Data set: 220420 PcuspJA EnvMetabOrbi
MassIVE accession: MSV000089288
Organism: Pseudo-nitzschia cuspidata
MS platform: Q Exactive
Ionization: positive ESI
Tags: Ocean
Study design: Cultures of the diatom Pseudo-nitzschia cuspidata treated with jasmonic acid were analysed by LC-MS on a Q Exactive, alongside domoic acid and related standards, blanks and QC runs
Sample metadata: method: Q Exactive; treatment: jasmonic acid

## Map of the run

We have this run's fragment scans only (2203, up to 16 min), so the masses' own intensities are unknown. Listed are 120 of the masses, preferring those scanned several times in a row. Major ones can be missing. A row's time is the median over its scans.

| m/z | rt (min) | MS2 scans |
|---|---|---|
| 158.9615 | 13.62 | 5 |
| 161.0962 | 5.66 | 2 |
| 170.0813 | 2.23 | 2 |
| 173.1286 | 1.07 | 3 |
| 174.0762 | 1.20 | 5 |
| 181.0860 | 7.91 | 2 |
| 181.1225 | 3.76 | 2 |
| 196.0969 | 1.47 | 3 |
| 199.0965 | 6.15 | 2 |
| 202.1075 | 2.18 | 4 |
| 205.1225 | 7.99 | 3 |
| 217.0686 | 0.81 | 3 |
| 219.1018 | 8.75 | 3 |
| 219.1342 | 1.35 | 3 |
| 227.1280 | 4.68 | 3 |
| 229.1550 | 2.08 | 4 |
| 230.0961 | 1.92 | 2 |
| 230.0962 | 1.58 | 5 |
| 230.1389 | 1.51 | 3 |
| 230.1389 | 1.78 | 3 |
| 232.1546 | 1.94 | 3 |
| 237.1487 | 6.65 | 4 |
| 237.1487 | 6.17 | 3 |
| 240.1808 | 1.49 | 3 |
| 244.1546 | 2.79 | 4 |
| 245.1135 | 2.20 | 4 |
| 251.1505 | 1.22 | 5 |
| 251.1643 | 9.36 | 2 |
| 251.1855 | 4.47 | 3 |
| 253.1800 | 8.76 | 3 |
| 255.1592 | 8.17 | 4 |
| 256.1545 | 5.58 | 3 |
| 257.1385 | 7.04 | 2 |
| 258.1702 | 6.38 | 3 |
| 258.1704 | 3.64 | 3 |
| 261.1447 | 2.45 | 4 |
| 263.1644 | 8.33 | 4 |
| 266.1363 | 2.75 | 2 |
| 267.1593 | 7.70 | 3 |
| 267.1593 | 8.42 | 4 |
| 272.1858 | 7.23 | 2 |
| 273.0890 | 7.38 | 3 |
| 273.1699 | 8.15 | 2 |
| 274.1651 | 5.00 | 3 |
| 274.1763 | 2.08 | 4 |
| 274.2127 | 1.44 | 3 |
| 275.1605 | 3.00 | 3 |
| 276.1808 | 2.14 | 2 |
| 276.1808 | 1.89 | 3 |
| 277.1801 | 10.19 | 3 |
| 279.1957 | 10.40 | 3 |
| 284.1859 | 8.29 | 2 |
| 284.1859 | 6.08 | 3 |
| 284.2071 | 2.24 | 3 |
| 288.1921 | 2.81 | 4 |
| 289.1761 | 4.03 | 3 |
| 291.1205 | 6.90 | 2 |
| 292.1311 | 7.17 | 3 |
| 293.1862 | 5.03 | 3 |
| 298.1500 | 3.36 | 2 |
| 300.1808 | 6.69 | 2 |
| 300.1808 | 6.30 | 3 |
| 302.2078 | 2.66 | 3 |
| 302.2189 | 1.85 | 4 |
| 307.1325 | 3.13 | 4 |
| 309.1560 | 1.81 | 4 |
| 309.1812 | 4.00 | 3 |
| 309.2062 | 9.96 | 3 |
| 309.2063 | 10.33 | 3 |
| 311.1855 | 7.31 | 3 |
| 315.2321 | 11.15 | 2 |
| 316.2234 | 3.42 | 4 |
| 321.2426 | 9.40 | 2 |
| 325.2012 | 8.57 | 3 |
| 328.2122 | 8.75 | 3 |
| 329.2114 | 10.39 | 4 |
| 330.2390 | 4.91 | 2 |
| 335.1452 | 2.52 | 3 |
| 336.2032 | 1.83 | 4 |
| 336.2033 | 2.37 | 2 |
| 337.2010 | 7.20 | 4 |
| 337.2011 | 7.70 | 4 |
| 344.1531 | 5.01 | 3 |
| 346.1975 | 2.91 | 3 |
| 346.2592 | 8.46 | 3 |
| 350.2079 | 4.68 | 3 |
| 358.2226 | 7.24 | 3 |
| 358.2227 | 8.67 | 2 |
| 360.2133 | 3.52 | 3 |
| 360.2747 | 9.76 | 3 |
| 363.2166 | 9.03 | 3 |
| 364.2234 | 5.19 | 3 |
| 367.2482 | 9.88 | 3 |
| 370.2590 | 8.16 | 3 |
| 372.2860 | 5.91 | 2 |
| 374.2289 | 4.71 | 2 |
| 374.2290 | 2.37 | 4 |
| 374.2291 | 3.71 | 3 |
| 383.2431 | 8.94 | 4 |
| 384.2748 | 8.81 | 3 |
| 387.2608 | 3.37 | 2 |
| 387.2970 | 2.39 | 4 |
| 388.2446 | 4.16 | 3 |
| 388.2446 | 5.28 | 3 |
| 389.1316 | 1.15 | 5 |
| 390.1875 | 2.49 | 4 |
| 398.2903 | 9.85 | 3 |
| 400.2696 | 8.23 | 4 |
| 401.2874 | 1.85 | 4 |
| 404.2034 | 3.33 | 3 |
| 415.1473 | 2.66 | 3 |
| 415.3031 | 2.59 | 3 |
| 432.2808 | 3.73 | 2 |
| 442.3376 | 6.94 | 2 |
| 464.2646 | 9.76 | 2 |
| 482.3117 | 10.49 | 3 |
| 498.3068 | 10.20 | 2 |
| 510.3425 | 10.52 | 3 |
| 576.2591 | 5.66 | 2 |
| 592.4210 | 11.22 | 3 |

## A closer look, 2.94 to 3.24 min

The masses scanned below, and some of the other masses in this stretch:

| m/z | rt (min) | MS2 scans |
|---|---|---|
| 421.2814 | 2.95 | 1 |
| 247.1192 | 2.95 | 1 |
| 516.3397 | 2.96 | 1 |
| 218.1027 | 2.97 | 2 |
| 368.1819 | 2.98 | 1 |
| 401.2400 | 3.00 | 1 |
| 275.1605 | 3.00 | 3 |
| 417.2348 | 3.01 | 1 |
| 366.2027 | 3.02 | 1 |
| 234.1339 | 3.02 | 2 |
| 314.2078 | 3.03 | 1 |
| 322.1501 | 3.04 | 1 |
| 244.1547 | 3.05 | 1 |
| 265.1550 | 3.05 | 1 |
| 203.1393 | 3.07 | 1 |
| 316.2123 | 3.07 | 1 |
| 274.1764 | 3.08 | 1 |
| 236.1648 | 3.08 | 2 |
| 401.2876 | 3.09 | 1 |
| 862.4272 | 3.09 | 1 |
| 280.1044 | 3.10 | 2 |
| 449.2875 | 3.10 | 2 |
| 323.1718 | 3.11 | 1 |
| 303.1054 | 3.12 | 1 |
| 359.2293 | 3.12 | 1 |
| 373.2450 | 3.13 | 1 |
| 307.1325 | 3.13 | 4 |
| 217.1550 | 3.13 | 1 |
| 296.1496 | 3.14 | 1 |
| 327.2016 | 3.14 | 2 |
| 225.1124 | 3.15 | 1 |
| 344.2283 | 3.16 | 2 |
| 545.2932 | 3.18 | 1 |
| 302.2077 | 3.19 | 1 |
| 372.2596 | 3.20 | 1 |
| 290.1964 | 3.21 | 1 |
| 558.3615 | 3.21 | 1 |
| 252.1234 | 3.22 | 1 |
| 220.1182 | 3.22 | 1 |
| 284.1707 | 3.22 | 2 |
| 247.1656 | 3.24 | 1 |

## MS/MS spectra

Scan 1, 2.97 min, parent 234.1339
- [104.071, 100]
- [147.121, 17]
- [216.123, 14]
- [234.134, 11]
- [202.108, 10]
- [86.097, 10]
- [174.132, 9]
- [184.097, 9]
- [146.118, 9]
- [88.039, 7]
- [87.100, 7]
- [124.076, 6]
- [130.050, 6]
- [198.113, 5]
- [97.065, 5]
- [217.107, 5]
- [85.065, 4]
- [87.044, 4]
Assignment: Tentatively Methyl pantothenate, COC(=O)CCNC(=O)C(O)C(C)(C)CO or a related isomer (C10H19NO5, [M+H]+). Estimated probability 0.51. Likely class: Carboxylic acids and derivatives.
Assigned peaks:
85.065 = C5H9O+
86.097 = C5H12N+
88.039 = C3H6NO2+
97.065 = C6H9O+
104.071 = C4H10NO2+
124.076 = C7H10NO+
130.050 = C5H8NO3+
146.118 = C7H16NO2+ (loss of C3H4O3)
184.097 = C9H14NO3+
198.113 = C10H16NO3+ (loss of 2 H2O)
202.108 = C9H16NO4+ (loss of CH4O)
216.123 = C10H18NO4+ (loss of H2O)
217.107 = C10H17O5+ (loss of NH3)
234.134 = precursor
Candidates for C10H19NO5 [M+H]+, with the chance of each:
Methyl pantothenate, COC(=O)CCNC(=O)C(O)C(C)(C)CO (43%)
other (57%)

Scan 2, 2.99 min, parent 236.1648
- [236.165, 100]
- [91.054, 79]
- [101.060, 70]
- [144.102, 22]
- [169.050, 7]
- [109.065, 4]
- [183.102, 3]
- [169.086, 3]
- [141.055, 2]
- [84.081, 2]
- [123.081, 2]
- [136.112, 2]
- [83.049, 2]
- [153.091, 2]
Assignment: Composition C14H22NO2+; not identified further. Estimated probability 0.99.
Assigned peaks:
91.054 = C7H7+
101.060 = C5H9O2+
109.065 = C7H9O+
144.102 = C7H14NO2+ (loss of C7H8)
236.165 = precursor
Candidates, with the chance of each:
benzyl-(4-methoxy-4-oxobutyl)-dimethylazanium, COC(=O)CCC[N+](C)(C)Cc1ccccc1 as [M]+ (24%)
5-(1-phenylpropan-2-ylamino)pentanoic acid, CC(Cc1ccccc1)NCCCCC(=O)O as [M+H]+ (5%)
other (71%)

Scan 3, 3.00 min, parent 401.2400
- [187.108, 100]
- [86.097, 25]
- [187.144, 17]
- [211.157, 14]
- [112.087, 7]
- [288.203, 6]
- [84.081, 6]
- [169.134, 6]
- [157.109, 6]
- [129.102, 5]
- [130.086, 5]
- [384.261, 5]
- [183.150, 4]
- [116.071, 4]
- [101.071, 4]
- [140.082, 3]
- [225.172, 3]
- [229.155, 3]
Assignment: C18H33N4O6+; most likely C18H32N4O6 as [M+H]+. No structure assigned. Estimated probability 0.75.
Assigned peaks:
84.081 = C5H10N+
86.097 = C5H12N+
112.087 = C5H10N3+
129.102 = C6H13N2O+
130.086 = C6H12NO2+
157.109 = C6H13N4O+
169.134 = C9H17N2O+
183.150 = C10H19N2O+
187.108 = C8H15N2O3+
187.144 = C9H19N2O2+

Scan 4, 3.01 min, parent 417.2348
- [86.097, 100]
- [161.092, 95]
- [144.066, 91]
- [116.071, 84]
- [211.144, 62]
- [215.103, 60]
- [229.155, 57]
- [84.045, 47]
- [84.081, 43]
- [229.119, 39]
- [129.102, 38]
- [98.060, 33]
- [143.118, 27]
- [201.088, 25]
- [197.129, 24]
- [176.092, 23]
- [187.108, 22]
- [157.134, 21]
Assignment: Tentative composition C18H33N4O7+. Estimated probability 0.59.
Assigned peaks:
84.045 = C4H6NO+
84.081 = C5H10N+
86.097 = C5H12N+
98.060 = C5H8NO+
116.071 = C5H10NO2+
129.102 = C6H13N2O+
143.118 = C7H15N2O+
144.066 = C6H10NO3+
157.134 = C8H17N2O+
161.092 = C6H13N2O3+
176.092 = C7H14NO4+
187.108 = C8H15N2O3+
197.129 = C10H17N2O2+
201.088 = C8H13N2O4+
211.144 = C11H19N2O2+
215.103 = C9H15N2O4+
229.119 = C10H17N2O4+
229.155 = C11H21N2O3+

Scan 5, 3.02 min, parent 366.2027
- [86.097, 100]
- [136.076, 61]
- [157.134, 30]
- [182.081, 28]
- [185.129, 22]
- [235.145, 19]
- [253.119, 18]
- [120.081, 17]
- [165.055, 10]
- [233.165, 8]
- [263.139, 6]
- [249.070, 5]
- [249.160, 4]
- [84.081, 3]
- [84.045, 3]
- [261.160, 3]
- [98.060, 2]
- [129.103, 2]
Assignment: C18H28N3O5+; most likely C18H27N3O5 as [M+H]+. No structure assigned. Estimated probability 0.96. Likely class: Polypeptides.
Assigned peaks:
86.097 = C5H12N+
120.081 = C8H10N+
136.076 = C8H10NO+
157.134 = C8H17N2O+
165.055 = C9H9O3+
182.081 = C9H12NO3+
185.129 = C9H17N2O2+
233.165 = C14H21N2O+
235.145 = C13H19N2O2+
249.160 = C14H21N2O2+
253.119 = C12H17N2O4+
263.139 = C14H19N2O3+
Candidates for C18H27N3O5 [M+H]+, with the chance of each:
Ile-Ala-Tyr, CCC(C)C(N)C(=O)NC(C)C(=O)NC(Cc1ccc(O)cc1)C(=O)O (17%)
Ala-Ile-Tyr, CCC(C)C(NC(=O)C(C)N)C(=O)NC(Cc1ccc(O)cc1)C(=O)O (10%)
Leu-Ala-Tyr, CC(C)CC(N)C(=O)NC(C)C(=O)NC(Cc1ccc(O)cc1)C(=O)O (6%)
other (67%)

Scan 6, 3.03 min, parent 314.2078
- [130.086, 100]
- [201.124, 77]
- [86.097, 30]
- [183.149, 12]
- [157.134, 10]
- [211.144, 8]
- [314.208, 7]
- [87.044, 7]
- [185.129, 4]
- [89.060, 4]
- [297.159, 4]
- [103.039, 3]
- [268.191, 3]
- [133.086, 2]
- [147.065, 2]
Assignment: C15H28N3O4+; most likely C15H27N3O4 as [M+H]+. No structure assigned. Estimated probability 0.94.
Assigned peaks:
86.097 = C5H12N+
87.044 = C4H7O2+
130.086 = C6H12NO2+
157.134 = C8H17N2O+
183.149 = C10H19N2O+
201.124 = C9H17N2O3+
211.144 = C11H19N2O2+
314.208 = precursor

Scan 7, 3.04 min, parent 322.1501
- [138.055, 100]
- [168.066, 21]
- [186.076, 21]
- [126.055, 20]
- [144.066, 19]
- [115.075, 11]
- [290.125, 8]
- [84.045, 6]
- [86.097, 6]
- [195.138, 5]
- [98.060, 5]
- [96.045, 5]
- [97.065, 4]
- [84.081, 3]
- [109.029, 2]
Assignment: C13H24NO8+; most likely C13H23NO8 as [M+H]+. No structure assigned. Estimated probability 0.99. Likely class: Organooxygen compounds.
Assigned peaks:
84.045 = C4H6NO+
86.097 = C5H12N+
96.045 = C5H6NO+
98.060 = C5H8NO+
115.075 = C6H11O2+
126.055 = C6H8NO2+
138.055 = C7H8NO2+
144.066 = C6H10NO3+
168.066 = C8H10NO3+
186.076 = C8H12NO4+
195.138 = C12H19O2+
290.125 = C12H20NO7+ (loss of CH4O)

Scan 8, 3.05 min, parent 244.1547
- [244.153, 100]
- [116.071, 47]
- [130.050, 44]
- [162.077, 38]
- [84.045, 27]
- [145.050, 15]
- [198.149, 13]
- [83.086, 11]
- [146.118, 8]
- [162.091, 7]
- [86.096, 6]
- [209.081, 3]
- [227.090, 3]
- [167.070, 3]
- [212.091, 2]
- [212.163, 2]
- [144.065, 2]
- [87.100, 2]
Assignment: Composition C12H22NO4+; not identified further. Estimated probability 1.00. Likely class: Carboxylic acids and derivatives.
Assigned peaks:
83.086 = C6H11+
84.045 = C4H6NO+
86.096 = C5H12N+
116.071 = C5H10NO2+
130.050 = C5H8NO3+
145.050 = C6H9O4+ (loss of C6H13N)
146.118 = C7H16NO2+ (loss of C5H6O2)
162.077 = C6H12NO4+ (loss of C6H10)
162.091 = C10H12NO+
167.070 = C9H11O3+
198.149 = C11H20NO2+ (loss of CH2O2)
244.153 = precursor

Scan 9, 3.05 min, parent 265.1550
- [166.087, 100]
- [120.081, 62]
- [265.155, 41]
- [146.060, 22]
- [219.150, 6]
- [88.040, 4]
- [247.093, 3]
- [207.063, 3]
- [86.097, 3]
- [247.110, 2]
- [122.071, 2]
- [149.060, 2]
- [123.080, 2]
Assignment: C14H21N2O3+; most likely C14H20N2O3 as [M+H]+. No structure assigned. Estimated probability 0.95. Likely class: Carboxylic acids and derivatives.
Assigned peaks:
88.040 = C3H6NO2+
120.081 = C8H10N+
146.060 = C9H8NO+
166.087 = C9H12NO2+ (loss of C5H9NO)
219.150 = C13H19N2O+ (loss of CH2O2)
265.155 = precursor

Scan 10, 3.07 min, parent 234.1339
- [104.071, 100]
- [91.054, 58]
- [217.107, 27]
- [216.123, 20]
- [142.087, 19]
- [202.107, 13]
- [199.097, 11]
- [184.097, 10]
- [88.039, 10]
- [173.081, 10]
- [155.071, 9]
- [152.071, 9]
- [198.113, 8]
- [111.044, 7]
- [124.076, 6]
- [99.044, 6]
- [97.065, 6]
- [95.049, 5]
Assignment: Tentatively Methyl pantothenate, COC(=O)CCNC(=O)C(O)C(C)(C)CO or a related isomer (C10H19NO5, [M+H]+). Estimated probability 0.51. Likely class: Carboxylic acids and derivatives.
Assigned peaks:
88.039 = C3H6NO2+
91.054 = C7H7+
95.049 = C6H7O+
97.065 = C6H9O+
99.044 = C5H7O2+
104.071 = C4H10NO2+
111.044 = C6H7O2+
124.076 = C7H10NO+
142.087 = C7H12NO2+ (loss of C3H8O3)
152.071 = C8H10NO2+
155.071 = C8H11O3+
173.081 = C8H13O4+ (loss of C2H7NO)
184.097 = C9H14NO3+
198.113 = C10H16NO3+ (loss of 2 H2O)
199.097 = C10H15O4+ (loss of H2O + NH3)
202.107 = C9H16NO4+ (loss of CH4O)
216.123 = C10H18NO4+ (loss of H2O)
217.107 = C10H17O5+ (loss of NH3)
Candidates for C10H19NO5 [M+H]+, with the chance of each:
Methyl pantothenate, COC(=O)CCNC(=O)C(O)C(C)(C)CO (43%)
other (57%)

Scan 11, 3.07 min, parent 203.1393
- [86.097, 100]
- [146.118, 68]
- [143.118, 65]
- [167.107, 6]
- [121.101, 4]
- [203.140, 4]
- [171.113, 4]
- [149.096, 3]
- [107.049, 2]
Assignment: Composition C9H19N2O3+; not identified further. Estimated probability 1.00. Likely class: Carboxylic acids and derivatives.
Assigned peaks:
86.097 = C5H12N+
143.118 = C7H15N2O+ (loss of C2H4O2)
146.118 = C7H16NO2+ (loss of C2H3NO)
203.140 = precursor

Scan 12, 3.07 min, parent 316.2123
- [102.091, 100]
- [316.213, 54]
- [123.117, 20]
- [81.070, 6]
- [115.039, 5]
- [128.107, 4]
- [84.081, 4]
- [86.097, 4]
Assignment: C16H30NO5+; most likely C16H29NO5 as [M+H]+. No structure assigned. Estimated probability 0.91. Likely class: Fatty Acyls.
Assigned peaks:
81.070 = C6H9+
84.081 = C5H10N+
86.097 = C5H12N+
102.091 = C5H12NO+
115.039 = C5H7O3+
123.117 = C9H15+
128.107 = C7H14NO+
316.213 = precursor
Candidates for C16H29NO5 [M+H]+, with the chance of each:
COC(=O)CCC(=O)OCCN1C(C)(C)CC(O)CC1(C)C (11%)
CC1(C)CC(OC(=O)CCCC(=O)O)CC(C)(C)N1CCO (in silico) (3%)
COC(=O)CCC(=O)OC1CC(C)(C)N(CCO)C(C)(C)C1 (in silico) (3%)
other (83%)

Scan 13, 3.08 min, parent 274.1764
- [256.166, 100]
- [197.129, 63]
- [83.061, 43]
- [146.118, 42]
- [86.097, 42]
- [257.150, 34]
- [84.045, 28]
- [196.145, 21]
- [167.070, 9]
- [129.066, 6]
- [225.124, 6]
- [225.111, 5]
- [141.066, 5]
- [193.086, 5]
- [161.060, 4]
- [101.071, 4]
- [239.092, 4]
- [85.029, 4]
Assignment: C12H24N3O4+; most likely C12H23N3O4 as [M+H]+. No structure assigned. Estimated probability 0.98. Likely class: Carboxylic acids and derivatives.
Assigned peaks:
83.061 = C4H7N2+
84.045 = C4H6NO+
85.029 = C4H5O2+
86.097 = C5H12N+
101.071 = C4H9N2O+
129.066 = C5H9N2O2+
141.066 = C6H9N2O2+
146.118 = C7H16NO2+
167.070 = C9H11O3+
196.145 = C10H18N3O+ (loss of C2H6O3)
197.129 = C10H17N2O2+ (loss of C2H7NO2)
225.124 = C11H17N2O3+
256.166 = C12H22N3O3+ (loss of H2O)
257.150 = C12H21N2O4+ (loss of NH3)
Candidates for C12H23N3O4 [M+H]+, with the chance of each:
COC(=O)C(CC(C)C)NC(=O)C(N)CCC(N)=O (in silico) (18%)
other (82%)

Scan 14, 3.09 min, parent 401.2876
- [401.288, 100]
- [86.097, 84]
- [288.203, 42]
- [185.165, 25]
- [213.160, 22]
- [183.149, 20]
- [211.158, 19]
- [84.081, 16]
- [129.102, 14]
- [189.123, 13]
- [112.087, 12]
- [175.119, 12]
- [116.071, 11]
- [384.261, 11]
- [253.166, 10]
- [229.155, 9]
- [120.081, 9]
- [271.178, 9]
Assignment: [M+H]+ of C18H36N6O4; probably isoleucylleucylarginine, CCC(C)C(N)C(=O)NC(CC(C)C)C(=O)NC(CCCN=C(N)N)C(=O)O or a near isomer. Estimated probability 0.81. Likely class: Polypeptides.
Assigned peaks:
84.081 = C5H10N+
86.097 = C5H12N+
112.087 = C5H10N3+
116.071 = C5H10NO2+
120.081 = C8H10N+
129.102 = C6H13N2O+
175.119 = C6H15N4O2+
183.149 = C10H19N2O+
185.165 = C10H21N2O+
189.123 = C8H17N2O3+
213.160 = C11H21N2O2+
229.155 = C11H21N2O3+
253.166 = C12H21N4O2+
288.203 = C12H26N5O3+
384.261 = C18H34N5O4+ (loss of NH3)
401.288 = precursor

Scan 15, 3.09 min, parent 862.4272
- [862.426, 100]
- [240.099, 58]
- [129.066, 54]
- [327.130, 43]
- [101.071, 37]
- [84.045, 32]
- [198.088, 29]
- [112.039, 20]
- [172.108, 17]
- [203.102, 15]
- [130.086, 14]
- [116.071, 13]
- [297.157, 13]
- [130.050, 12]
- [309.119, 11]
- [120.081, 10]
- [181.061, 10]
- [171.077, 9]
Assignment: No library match. Formula: undetermined. By mass alone: 172.108 C7H14N3O2+, 171.077 C7H11N2O3+, 130.086 C6H12NO2+, 130.050 C5H8NO3+, 129.066 C5H9N2O2+, 120.081 C8H10N+, 116.071 C5H10NO2+, 112.039 C5H6NO2+, 101.071 C4H9N2O+, 84.045 C4H6NO+. Possible markers: 120.081 (phenylalanine immonium), 84.045 (glutamate or glutamine fragment).

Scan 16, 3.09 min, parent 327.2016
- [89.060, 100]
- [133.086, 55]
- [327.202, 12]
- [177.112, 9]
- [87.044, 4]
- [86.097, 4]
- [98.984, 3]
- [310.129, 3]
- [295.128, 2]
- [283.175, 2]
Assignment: Tentatively heptaethylene glycol, OCCOCCOCCOCCOCCOCCOCCO or a related isomer (C14H30O8, [M+H]+). Estimated probability 0.68.
Assigned peaks:
89.060 = C4H9O2+
177.112 = C8H17O4+
327.202 = precursor
Candidates for C14H30O8 [M+H]+, with the chance of each:
heptaethylene glycol, OCCOCCOCCOCCOCCOCCOCCO (14%)
other (86%)

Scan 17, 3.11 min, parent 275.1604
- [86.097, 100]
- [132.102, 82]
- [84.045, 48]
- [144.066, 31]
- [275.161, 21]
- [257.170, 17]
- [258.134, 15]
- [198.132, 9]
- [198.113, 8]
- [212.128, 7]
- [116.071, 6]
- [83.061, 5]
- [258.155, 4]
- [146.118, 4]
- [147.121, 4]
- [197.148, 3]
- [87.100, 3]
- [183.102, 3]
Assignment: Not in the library, but it fragments like gamma-Glutamylleucine (CC(C)CC(NC(=O)CCC(N)C(=O)O)C(=O)O) offset by +14.0157 = +CH2. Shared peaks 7, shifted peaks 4. Ion C12H23N2O5+, neutral C12H22N2O5. Likely change: one more CH2 (methylated form or homolog). Treat the relationship as a lead only.
Assigned peaks:
84.045 = C4H6NO+
86.097 = C5H12N+
116.071 = C5H10NO2+
132.102 = C6H14NO2+
144.066 = C6H10NO3+
146.118 = C7H16NO2+
183.102 = C10H15O3+ (loss of C2H8N2O2)
198.113 = C10H16NO3+ (loss of C2H7NO2)
212.128 = C11H18NO3+ (loss of CH5NO2)
258.134 = C12H20NO5+ (loss of NH3)
275.161 = precursor

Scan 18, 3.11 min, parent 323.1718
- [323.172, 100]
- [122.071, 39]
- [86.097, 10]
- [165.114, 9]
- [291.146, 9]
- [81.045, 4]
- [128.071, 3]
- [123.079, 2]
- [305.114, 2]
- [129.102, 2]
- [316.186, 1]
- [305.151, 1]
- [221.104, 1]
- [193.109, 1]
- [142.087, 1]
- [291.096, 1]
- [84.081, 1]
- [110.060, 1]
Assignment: Tentative composition C15H23N4O4+. Estimated probability 0.56.
Assigned peaks:
81.045 = C4H5N2+
86.097 = C5H12N+
122.071 = C6H8N3+
128.071 = C6H10NO2+
129.102 = C6H13N2O+
165.114 = C8H13N4+
291.146 = C14H19N4O3+ (loss of CH4O)
323.172 = precursor

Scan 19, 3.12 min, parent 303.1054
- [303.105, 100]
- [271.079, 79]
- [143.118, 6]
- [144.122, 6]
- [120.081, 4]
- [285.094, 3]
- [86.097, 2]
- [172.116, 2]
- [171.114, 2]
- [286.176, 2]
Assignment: C11H20NaO8+; most likely C11H20O8 as [M+Na]+. No structure assigned. Estimated probability 0.84. Likely class: Carboxylic acids and derivatives. Another ion of the same compound would help confirm this.
Assigned peaks:
271.079 = C10H16NaO7+ (loss of CH4O)
303.105 = precursor

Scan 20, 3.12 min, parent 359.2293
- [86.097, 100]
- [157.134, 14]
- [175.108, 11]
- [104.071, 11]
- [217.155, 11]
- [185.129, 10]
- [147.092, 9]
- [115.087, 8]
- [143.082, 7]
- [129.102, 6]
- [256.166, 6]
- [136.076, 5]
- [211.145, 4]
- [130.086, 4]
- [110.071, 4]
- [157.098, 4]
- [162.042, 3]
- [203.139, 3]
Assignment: C16H31N4O5+; most likely C16H30N4O5 as [M+H]+. No structure assigned. Estimated probability 0.83.
Assigned peaks:
86.097 = C5H12N+
104.071 = C4H10NO2+
115.087 = C5H11N2O+
129.102 = C6H13N2O+
130.086 = C6H12NO2+
136.076 = C8H10NO+
143.082 = C6H11N2O2+
147.092 = C9H11N2+
157.134 = C8H17N2O+
175.108 = C7H15N2O3+
185.129 = C9H17N2O2+
211.145 = C11H19N2O2+
217.155 = C10H21N2O3+
256.166 = C12H22N3O3+

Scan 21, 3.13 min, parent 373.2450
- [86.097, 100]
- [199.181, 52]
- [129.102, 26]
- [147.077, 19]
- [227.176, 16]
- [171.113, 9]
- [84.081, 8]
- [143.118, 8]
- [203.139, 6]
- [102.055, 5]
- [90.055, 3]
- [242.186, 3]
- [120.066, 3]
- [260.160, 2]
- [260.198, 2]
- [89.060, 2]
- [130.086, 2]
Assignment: C17H33N4O5+; most likely C17H32N4O5 as [M+H]+. No structure assigned. Estimated probability 0.95. Likely class: Polypeptides.
Assigned peaks:
84.081 = C5H10N+
86.097 = C5H12N+
102.055 = C4H8NO2+
129.102 = C6H13N2O+
143.118 = C7H15N2O+
147.077 = C5H11N2O3+
171.113 = C8H15N2O2+
199.181 = C11H23N2O+
203.139 = C9H19N2O3+
227.176 = C12H23N2O2+

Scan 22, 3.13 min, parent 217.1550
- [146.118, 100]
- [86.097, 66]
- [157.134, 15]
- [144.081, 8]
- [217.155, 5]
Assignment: C10H21N2O3+; most likely C10H20N2O3 as [M+H]+. No structure assigned. Estimated probability 0.99. Likely class: Carboxylic acids and derivatives.
Assigned peaks:
86.097 = C5H12N+
146.118 = C7H16NO2+ (loss of C3H5NO)
157.134 = C8H17N2O+ (loss of C2H4O2)
217.155 = precursor

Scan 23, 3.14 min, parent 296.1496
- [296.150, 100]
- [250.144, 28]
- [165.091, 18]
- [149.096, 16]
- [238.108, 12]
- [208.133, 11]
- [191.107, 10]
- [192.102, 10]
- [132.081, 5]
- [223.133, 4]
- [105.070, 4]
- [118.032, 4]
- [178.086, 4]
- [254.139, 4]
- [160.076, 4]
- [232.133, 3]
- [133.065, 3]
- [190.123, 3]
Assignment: C15H22NO5+; most likely C15H21NO5 as [M+H]+. No structure assigned. Estimated probability 0.89.
Assigned peaks:
105.070 = C8H9+
132.081 = C9H10N+
133.065 = C9H9O+
149.096 = C10H13O+
160.076 = C10H10NO+
165.091 = C10H13O2+
178.086 = C10H12NO2+
190.123 = C12H16NO+
191.107 = C12H15O2+
192.102 = C11H14NO2+
208.133 = C12H18NO2+ (loss of C3H4O3)
223.133 = C13H19O3+ (loss of C2H3NO2)
232.133 = C14H18NO2+ (loss of CH2O2 + H2O)
238.108 = C12H16NO4+ (loss of C3H6O)
250.144 = C14H20NO3+ (loss of CH2O2)
254.139 = C13H20NO4+ (loss of C2H2O)
296.150 = precursor

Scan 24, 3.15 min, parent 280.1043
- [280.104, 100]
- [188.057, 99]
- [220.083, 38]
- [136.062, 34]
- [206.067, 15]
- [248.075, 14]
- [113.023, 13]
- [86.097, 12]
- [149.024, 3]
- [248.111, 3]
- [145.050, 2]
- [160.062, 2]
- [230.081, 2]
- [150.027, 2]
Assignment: C11H14N5O4+; most likely C11H13N5O4 as [M+H]+. No structure assigned. Estimated probability 0.95. Likely class: Carboxylic acids and derivatives.
Assigned peaks:
113.023 = C5H5O3+
136.062 = C5H6N5+
188.057 = C8H6N5O+ (loss of C3H8O3)
206.067 = C8H8N5O2+ (loss of C3H6O2)
220.083 = C9H10N5O2+ (loss of C2H4O2)
280.104 = precursor
Candidates for C11H13N5O4 [M+H]+, with the chance of each:
COC(=O)CC(Nc1ncnc2nc[nH]c12)C(=O)OC (in silico) (17%)
other (83%)

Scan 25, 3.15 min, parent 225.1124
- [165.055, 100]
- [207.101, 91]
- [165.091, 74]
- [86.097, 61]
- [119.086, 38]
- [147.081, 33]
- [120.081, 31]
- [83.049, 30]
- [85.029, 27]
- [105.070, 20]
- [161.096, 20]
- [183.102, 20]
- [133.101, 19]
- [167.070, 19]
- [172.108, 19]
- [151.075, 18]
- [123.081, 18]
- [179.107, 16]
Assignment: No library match. Formula: undetermined. Neutral losses: H2O to 207.101, C2H2O to 183.102, C2H4O2 to 165.091, CH2O2 + H2O to 161.096. By mass alone: 172.108 C7H14N3O2+, 165.091 C10H13O2+, 151.075 C9H11O2+, 120.081 C8H10N+, 119.086 C9H11+, 105.070 C8H9+, 86.097 C5H12N+, 85.029 C4H5O2+, 83.049 C5H7O+. Possible markers: 120.081 (phenylalanine immonium), 86.097 (leucine or isoleucine immonium).

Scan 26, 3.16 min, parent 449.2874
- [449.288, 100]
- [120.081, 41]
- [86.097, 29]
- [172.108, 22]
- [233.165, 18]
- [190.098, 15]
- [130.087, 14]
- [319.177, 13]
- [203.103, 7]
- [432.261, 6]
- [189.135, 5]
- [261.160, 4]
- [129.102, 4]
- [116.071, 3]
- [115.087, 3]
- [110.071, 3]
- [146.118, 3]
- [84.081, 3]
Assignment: C22H37N6O4+; most likely C22H36N6O4 as [M+H]+. No structure assigned. Estimated probability 0.96. Likely class: Polypeptides.
Assigned peaks:
84.081 = C5H10N+
86.097 = C5H12N+
110.071 = C5H8N3+
115.087 = C5H11N2O+
116.071 = C5H10NO2+
120.081 = C8H10N+
129.102 = C6H13N2O+
130.087 = C6H12NO2+
146.118 = C7H16NO2+
172.108 = C7H14N3O2+
189.135 = C7H17N4O2+
190.098 = C10H12N3O+
203.103 = C8H15N2O4+
233.165 = C14H21N2O+
261.160 = C15H21N2O2+
319.177 = C16H23N4O3+
432.261 = C22H34N5O4+ (loss of NH3)
449.288 = precursor

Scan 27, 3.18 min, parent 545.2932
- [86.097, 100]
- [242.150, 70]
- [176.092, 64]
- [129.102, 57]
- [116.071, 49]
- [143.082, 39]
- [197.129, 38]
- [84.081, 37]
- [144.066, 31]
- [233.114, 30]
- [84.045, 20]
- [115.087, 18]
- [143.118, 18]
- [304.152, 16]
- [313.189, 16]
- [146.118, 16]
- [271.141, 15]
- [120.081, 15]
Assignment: Tentative composition C23H41N6O9+. The call may need more than this one scan. Estimated probability 0.64.
Assigned peaks:
84.045 = C4H6NO+
84.081 = C5H10N+
86.097 = C5H12N+
115.087 = C5H11N2O+
116.071 = C5H10NO2+
120.081 = C8H10N+
129.102 = C6H13N2O+
143.082 = C6H11N2O2+
143.118 = C7H15N2O+
144.066 = C6H10NO3+
146.118 = C7H16NO2+
176.092 = C7H14NO4+
197.129 = C10H17N2O2+
233.114 = C9H17N2O5+
242.150 = C11H20N3O3+
271.141 = C11H19N4O4+
313.189 = C16H27NO5+•

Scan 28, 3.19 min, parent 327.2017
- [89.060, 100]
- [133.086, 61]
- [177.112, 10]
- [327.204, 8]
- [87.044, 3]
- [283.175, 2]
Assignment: Composition C14H31O8+; not identified further. Estimated probability 1.00. Likely class: Organooxygen compounds.
Assigned peaks:
89.060 = C4H9O2+
177.112 = C8H17O4+
327.204 = precursor

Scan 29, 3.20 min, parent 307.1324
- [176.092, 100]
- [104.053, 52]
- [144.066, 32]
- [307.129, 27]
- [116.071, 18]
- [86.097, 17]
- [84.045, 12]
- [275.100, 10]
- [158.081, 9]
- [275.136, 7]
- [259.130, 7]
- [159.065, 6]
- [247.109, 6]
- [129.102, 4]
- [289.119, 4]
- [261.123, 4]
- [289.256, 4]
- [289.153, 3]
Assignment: Best formula C12H22N2O5S as [M+H]+; not identified further.
Assigned peaks:
84.045 = C4H6NO+
86.097 = C5H12N+
104.053 = C4H10NS+
116.071 = C5H10NO2+
129.102 = C6H13N2O+
144.066 = C6H10NO3+
158.081 = C7H12NO3+
159.065 = C7H11O4+
176.092 = C7H14NO4+
259.130 = C11H19N2O5+ (loss of CH4S)
307.129 = precursor

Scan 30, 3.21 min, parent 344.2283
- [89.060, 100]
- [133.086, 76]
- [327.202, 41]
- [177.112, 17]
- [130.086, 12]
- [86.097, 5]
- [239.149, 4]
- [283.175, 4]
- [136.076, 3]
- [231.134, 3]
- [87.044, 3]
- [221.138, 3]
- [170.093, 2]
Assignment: Elutes with scan 16, and the two masses fit one molecule, C14H30O8, as [M+H]+ there and [M+NH4]+ here. C14H30O8, seen as [M+NH4]+; assigned to heptaethylene glycol, OCCOCCOCCOCCOCCOCCOCCO. Estimated probability 0.95. Likely class: Organooxygen compounds.
Assigned peaks:
89.060 = C4H9O2+ (piece *CCOCCO)
177.112 = C8H17O4+ (piece *CCOCCOCCOCCO)
327.202 = C14H31O8+ (loss of NH3)
Candidates for C14H30O8 [M+NH4]+, with the chance of each:
heptaethylene glycol, OCCOCCOCCOCCOCCOCCOCCO (95%)
other (5%)

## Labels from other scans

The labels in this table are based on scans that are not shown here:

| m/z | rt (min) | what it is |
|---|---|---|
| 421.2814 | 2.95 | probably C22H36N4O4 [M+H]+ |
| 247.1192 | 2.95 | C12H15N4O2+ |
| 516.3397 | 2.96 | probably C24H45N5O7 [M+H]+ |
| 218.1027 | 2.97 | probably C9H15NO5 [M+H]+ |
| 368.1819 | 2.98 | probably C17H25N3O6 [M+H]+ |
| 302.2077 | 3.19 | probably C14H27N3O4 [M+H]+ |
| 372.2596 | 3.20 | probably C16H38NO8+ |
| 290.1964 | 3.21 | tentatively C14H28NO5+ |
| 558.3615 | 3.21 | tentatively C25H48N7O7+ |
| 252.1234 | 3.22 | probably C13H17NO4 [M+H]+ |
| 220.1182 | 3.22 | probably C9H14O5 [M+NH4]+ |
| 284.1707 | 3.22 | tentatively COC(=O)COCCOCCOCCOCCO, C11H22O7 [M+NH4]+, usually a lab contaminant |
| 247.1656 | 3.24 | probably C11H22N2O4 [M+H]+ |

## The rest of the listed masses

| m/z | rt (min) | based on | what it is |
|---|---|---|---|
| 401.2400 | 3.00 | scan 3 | probably C18H32N4O6 [M+H]+ |
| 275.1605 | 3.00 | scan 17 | C12H23N2O5+ |
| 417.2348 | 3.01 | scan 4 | tentatively C18H33N4O7+ |
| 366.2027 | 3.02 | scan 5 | probably C18H27N3O5 [M+H]+ |
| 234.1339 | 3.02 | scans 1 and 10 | tentatively Methyl pantothenate or an isomer, C10H19NO5 [M+H]+ |
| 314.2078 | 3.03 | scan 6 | probably C15H27N3O4 [M+H]+ |
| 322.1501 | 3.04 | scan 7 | probably C13H23NO8 [M+H]+ |
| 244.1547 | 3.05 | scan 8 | C12H22NO4+ |
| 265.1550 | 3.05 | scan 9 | probably C14H20N2O3 [M+H]+ |
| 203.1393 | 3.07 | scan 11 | C9H19N2O3+ |
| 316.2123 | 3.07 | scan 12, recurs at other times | probably C16H29NO5 [M+H]+ (perhaps background, or a peak's tail) |
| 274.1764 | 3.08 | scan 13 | probably C12H23N3O4 [M+H]+ |
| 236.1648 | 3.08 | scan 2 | C14H22NO2+ |
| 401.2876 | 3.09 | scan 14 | likely isoleucylleucylarginine or an isomer, C18H36N6O4 [M+H]+ |
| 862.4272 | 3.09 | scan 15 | unlabelled |
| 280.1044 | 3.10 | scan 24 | probably C11H13N5O4 [M+H]+ |
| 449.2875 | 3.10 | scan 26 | probably C22H36N6O4 [M+H]+ |
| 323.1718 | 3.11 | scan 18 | tentatively C15H23N4O4+ |
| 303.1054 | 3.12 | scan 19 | probably C11H20O8 [M+Na]+ |
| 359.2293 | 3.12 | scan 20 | probably C16H30N4O5 [M+H]+ |
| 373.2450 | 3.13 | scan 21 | probably C17H32N4O5 [M+H]+ |
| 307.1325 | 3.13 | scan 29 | probably C12H22N2O5S [M+H]+ |
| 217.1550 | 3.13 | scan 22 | probably C10H20N2O3 [M+H]+ |
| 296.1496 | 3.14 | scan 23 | probably C15H21NO5 [M+H]+ |
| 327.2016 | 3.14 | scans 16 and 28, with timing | probably [M+H]+ of the molecule that gives 344.2283 (heptaethylene glycol), usually a lab contaminant |
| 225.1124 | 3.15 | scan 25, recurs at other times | unlabelled (perhaps background, or a peak's tail) |
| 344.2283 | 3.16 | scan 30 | heptaethylene glycol, C14H30O8 [M+NH4]+, usually a lab contaminant |
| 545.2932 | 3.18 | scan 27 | tentatively C23H41N6O9+ |

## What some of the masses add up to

- At 3.16 min, 2 masses probably come from one molecule, heptaethylene glycol (C14H30O8), usually a lab contaminant: 344.2283 [M+NH4]+ and 327.2016 [M+H]+.